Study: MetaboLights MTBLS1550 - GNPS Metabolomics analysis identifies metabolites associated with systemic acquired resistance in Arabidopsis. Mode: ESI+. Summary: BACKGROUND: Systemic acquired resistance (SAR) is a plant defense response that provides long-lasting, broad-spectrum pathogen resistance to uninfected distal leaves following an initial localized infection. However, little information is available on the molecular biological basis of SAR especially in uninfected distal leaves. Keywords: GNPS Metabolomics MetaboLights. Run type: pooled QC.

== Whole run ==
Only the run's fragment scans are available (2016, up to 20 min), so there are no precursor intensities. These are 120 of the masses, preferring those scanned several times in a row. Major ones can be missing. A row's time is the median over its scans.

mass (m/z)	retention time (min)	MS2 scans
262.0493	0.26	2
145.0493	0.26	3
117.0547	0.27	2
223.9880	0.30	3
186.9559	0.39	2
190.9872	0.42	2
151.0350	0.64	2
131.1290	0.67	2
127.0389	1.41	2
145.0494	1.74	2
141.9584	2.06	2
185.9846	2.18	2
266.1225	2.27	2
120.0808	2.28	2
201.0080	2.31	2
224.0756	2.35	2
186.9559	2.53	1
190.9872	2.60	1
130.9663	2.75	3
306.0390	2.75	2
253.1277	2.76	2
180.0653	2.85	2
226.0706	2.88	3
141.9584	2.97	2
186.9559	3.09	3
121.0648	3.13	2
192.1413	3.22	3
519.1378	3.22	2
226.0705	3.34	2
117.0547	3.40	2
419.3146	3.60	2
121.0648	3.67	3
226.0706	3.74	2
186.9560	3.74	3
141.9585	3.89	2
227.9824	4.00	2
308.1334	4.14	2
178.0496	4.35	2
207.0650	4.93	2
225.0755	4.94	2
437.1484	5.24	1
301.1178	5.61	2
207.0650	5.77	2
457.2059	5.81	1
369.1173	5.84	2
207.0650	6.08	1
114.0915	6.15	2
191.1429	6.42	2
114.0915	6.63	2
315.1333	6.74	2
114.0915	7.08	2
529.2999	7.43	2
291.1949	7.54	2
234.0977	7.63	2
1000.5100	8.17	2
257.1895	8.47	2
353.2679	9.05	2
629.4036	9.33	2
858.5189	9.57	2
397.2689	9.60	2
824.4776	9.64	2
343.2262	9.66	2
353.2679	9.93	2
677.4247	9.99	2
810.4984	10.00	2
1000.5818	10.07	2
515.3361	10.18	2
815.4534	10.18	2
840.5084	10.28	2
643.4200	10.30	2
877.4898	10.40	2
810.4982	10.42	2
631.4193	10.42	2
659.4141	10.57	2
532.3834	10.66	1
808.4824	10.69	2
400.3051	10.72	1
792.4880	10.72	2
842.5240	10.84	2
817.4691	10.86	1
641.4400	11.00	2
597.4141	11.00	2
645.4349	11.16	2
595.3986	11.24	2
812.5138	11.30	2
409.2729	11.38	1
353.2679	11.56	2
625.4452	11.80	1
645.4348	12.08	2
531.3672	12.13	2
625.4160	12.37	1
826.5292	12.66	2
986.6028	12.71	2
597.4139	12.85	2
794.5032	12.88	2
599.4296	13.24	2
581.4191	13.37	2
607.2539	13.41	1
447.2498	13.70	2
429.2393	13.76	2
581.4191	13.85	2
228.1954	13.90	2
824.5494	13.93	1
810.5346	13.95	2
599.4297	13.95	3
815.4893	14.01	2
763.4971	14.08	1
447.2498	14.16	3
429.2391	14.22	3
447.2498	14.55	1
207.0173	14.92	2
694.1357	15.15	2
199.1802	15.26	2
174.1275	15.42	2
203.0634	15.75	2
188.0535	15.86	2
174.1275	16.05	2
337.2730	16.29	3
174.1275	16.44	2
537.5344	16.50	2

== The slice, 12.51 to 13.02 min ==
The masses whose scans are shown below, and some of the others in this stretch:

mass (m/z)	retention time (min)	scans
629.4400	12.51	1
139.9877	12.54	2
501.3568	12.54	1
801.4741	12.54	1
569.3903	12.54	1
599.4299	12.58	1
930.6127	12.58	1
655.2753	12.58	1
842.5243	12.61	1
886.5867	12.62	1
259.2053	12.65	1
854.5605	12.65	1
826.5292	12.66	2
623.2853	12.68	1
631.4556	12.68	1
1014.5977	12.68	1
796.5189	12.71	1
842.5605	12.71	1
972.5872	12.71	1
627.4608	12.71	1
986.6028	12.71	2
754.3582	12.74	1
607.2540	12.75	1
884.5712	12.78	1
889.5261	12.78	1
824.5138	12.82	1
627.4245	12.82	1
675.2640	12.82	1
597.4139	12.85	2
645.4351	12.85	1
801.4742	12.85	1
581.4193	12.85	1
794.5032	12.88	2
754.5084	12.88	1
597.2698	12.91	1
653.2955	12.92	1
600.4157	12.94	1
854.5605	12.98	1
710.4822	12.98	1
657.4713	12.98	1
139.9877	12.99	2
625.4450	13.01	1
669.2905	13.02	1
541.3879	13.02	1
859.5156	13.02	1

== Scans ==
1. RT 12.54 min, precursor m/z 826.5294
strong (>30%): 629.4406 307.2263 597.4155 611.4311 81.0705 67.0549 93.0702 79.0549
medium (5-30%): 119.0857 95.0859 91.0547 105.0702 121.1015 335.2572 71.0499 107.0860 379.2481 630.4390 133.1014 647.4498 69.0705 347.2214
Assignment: Fragments with one fitting formula: 119.0857 C9H11+, 95.0859 C7H11+, 93.0702 C7H9+, 81.0705 C6H9+, 79.0549 C6H7+.

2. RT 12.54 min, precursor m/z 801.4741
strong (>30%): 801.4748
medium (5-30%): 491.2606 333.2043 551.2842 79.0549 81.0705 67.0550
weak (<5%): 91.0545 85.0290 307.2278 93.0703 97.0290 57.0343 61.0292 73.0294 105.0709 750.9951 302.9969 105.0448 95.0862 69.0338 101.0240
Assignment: Fragments with one fitting formula: 93.0703 C7H9+, 91.0545 C7H7+, 85.0290 C4H5O2+, 81.0705 C6H9+, 79.0549 C6H7+.

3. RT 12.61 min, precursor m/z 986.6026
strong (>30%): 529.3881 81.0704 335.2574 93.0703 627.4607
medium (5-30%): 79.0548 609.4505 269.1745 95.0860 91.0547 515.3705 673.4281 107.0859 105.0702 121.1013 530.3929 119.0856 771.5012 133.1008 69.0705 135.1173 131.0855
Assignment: Fragments with one fitting formula: 95.0860 C7H11+, 93.0703 C7H9+, 91.0547 C7H7+, 81.0704 C6H9+, 79.0548 C6H7+. Possible markers: 91.0547 (benzyl or tropylium).

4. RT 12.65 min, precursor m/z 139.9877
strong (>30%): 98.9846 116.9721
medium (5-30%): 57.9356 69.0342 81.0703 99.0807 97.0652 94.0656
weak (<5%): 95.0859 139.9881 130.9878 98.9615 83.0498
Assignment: Unknown.

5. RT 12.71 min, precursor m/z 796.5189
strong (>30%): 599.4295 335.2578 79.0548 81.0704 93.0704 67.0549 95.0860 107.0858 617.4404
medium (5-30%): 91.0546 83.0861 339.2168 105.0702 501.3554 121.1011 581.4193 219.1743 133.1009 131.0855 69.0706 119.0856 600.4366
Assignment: Fragments with one fitting formula: 107.0858 C8H11+, 95.0860 C7H11+, 93.0704 C7H9+, 81.0704 C6H9+, 79.0548 C6H7+.

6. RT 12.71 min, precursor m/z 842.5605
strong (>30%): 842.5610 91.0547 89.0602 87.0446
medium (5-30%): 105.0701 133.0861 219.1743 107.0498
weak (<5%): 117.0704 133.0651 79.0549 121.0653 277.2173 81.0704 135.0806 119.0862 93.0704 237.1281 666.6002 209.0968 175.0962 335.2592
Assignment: Fragment formulas: 219.1743 C15H23O+, 105.0701 C8H9+, 91.0547 C7H7+, 87.0446 C4H7O2+. C45H80NO13+; most likely C45H76O13 as [M+NH4]+. No structure assigned. Estimated probability 0.74.

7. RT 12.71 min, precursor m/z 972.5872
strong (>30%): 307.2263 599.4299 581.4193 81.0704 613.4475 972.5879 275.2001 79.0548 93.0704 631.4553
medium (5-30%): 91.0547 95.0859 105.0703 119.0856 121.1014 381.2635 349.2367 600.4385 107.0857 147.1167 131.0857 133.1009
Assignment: Assigned ions: 599.4299 C37H59O6+, 307.2263 C19H31O3+. Best ion formula, uncertain: C50H86NO17+. Estimated probability 0.70.

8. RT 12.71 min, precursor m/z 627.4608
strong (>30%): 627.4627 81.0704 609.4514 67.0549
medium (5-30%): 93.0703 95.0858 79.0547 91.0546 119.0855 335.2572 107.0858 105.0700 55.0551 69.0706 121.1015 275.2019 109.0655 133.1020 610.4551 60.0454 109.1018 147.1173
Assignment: Mass differences fit H2O to 609.4514. Assigned product ions: 609.4514 C39H61O5+, 81.0704 C6H9+, 67.0549 C5H7+. Best ion formula, uncertain: C39H63O6+. Estimated probability 0.76.

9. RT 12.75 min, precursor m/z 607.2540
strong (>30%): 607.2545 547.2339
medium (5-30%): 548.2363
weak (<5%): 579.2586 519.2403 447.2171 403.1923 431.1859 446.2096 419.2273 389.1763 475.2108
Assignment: Mass differences fit C2H4O2 to 547.2339. Best ion formula, uncertain: C35H35N4O6+. The call may need more than this one scan. Estimated probability 0.69.

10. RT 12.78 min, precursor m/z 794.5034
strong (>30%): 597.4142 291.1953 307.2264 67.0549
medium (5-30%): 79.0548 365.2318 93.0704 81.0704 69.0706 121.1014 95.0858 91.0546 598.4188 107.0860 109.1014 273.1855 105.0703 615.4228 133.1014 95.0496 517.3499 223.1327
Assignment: Fragment formulas: 597.4142 C37H57O6+, 307.2264 C19H31O3+, 291.1953 C18H27O3+, 67.0549 C5H7+. C43H72NO12+; most likely C43H68O12 as [M+NH4]+. No structure assigned. Estimated probability 0.90.

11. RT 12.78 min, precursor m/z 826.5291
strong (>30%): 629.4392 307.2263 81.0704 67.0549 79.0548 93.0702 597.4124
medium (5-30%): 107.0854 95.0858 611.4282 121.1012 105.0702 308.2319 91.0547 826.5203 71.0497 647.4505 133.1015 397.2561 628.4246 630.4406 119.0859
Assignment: Fragments with one fitting formula: 107.0854 C8H11+, 95.0858 C7H11+, 93.0702 C7H9+, 81.0704 C6H9+, 79.0548 C6H7+.

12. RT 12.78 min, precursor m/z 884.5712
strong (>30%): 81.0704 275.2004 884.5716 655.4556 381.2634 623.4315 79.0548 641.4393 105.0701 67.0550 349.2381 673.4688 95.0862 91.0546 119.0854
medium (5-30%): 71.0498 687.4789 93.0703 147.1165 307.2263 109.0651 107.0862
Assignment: Peaks explained: 381.2634 C22H37O5+, 275.2004 C18H27O2+, 105.0701 C8H9+, 81.0704 C6H9+, 79.0548 C6H7+, 67.0550 C5H7+. Best ion formula, uncertain: C47H82NO14+. Estimated probability 0.83.

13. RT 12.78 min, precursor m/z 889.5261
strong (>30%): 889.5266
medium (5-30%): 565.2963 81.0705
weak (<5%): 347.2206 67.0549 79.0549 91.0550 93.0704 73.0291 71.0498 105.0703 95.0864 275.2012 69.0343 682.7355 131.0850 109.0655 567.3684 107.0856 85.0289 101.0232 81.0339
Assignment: Best ion formula, uncertain: C47H78NaO14+. Another ion of the same compound would help confirm this.

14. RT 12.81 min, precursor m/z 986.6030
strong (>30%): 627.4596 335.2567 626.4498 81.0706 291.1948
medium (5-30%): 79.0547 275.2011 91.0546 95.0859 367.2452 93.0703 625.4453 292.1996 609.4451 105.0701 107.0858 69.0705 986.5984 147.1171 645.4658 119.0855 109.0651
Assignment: Fragments with one fitting formula: 105.0701 C8H9+, 95.0859 C7H11+, 93.0703 C7H9+, 91.0546 C7H7+, 79.0547 C6H7+. Possible markers: 91.0546 (benzyl or tropylium).

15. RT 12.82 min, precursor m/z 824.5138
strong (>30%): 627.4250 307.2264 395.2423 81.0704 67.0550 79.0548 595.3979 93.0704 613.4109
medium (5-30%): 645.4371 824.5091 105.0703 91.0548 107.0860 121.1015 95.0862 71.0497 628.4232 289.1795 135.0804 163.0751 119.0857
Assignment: Best ion formula, uncertain: C44H74NO13+. Another ion of the same compound would help confirm this. Estimated probability 0.72.

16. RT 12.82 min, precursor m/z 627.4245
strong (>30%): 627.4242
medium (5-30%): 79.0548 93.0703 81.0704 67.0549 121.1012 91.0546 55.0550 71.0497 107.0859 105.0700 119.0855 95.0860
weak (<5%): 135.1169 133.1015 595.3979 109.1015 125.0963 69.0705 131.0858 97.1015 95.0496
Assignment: Ranked ion formulas (unconfirmed): C38H59O7+ 0.74. The first would be C38H58O7 as [M+H]+. Under C38H59O7+: assigned ions: 93.0703 C7H9+, 81.0704 C6H9+, 79.0548 C6H7+, 67.0549 C5H7+.

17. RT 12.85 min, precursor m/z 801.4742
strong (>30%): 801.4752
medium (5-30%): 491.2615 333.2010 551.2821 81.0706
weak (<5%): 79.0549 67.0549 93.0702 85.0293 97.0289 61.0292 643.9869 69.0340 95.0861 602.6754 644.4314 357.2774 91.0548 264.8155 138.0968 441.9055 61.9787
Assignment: Fragments with one fitting formula: 97.0289 C5H5O2+, 95.0861 C7H11+, 93.0702 C7H9+, 91.0548 C7H7+, 69.0340 C4H5O+.

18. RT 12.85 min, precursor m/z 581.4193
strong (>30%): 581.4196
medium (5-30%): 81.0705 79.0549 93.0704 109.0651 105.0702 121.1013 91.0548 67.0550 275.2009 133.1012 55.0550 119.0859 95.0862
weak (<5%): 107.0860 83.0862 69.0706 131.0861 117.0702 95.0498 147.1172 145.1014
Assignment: Ranked ion formulas (unconfirmed): C37H57O5+ 0.81. Under C37H57O5+: peaks explained: 81.0705 C6H9+, 79.0549 C6H7+.

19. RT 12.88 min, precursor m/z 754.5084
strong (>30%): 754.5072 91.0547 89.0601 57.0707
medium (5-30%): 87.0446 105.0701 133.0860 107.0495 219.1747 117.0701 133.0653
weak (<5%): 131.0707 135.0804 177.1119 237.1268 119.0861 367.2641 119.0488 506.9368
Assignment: Fragments: 91.0547 C7H7+, 87.0446 C4H7O2+, 57.0707 C4H9+. C41H72NO11+; most likely C41H68O11 as [M+NH4]+. No structure assigned. Estimated probability 0.80.

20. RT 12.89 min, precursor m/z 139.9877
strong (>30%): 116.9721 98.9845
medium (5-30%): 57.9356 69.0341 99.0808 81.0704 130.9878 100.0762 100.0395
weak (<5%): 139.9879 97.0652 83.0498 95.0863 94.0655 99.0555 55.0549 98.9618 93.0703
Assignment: Not annotated.

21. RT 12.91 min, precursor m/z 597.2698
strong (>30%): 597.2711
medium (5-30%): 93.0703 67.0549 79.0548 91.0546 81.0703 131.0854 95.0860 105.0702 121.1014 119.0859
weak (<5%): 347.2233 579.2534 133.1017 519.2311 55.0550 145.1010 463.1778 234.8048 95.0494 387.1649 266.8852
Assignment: Fragments with one fitting formula: 131.0854 C10H11+, 93.0703 C7H9+, 91.0546 C7H7+, 81.0703 C6H9+, 79.0548 C6H7+. Possible markers: 91.0546 (benzyl or tropylium).

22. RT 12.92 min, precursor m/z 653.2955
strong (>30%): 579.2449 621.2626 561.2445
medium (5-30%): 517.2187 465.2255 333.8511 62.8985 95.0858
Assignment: The ion is C37H41N4O7+. A better scan would help confirm this.

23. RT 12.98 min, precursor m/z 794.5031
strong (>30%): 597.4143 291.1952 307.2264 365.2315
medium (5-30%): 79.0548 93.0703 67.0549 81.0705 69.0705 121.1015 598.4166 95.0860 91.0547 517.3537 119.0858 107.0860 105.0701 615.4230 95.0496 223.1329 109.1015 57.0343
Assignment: Fragment formulas: 597.4143 C37H57O6+, 307.2264 C19H31O3+, 291.1952 C18H27O3+, 93.0703 C7H9+, 79.0548 C6H7+, 67.0549 C5H7+. C43H72NO12+; most likely C43H68O12 as [M+NH4]+. No structure assigned. Estimated probability 0.89.

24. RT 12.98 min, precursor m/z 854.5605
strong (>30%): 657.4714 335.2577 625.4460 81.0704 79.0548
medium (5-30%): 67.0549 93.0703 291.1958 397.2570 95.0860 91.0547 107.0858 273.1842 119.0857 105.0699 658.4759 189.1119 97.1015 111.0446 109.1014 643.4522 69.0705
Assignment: Fragments with one fitting formula: 95.0860 C7H11+, 93.0703 C7H9+, 91.0547 C7H7+, 81.0704 C6H9+, 79.0548 C6H7+. Possible markers: 91.0547 (benzyl or tropylium).

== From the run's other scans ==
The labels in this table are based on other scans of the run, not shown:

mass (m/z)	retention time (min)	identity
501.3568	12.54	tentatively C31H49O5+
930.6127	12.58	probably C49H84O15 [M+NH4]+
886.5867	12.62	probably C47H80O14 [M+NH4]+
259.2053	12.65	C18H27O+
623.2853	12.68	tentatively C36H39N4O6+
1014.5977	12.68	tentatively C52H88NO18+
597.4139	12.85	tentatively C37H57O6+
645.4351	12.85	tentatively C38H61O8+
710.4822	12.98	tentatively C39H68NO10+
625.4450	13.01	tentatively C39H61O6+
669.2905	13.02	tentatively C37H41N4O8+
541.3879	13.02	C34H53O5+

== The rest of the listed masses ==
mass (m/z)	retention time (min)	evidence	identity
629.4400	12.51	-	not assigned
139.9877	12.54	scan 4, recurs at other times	not assigned (perhaps background, or a peak's tail)
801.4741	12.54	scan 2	not assigned
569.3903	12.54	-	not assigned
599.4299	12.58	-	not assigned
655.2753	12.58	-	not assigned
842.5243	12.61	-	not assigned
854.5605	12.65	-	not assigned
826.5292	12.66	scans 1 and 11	not assigned
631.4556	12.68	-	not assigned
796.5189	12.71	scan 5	not assigned
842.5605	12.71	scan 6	probably C45H76O13 [M+NH4]+
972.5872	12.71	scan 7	tentatively C50H86NO17+
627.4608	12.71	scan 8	tentatively C39H63O6+
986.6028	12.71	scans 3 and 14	not assigned
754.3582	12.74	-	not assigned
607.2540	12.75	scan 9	tentatively C35H35N4O6+
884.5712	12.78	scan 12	tentatively C47H82NO14+
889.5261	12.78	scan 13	tentatively C47H78NaO14+
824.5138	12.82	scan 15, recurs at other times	tentatively C44H74NO13+ (perhaps background, or a peak's tail)
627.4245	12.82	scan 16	not assigned
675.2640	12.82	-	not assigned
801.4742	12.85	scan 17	not assigned
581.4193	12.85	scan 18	not assigned
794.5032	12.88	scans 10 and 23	probably C43H68O12 [M+NH4]+
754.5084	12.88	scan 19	probably C41H68O11 [M+NH4]+
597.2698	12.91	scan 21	not assigned
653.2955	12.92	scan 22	probably C37H41N4O7+
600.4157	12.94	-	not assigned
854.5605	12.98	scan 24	not assigned
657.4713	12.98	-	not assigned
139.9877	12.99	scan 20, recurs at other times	not assigned (perhaps background, or a peak's tail)
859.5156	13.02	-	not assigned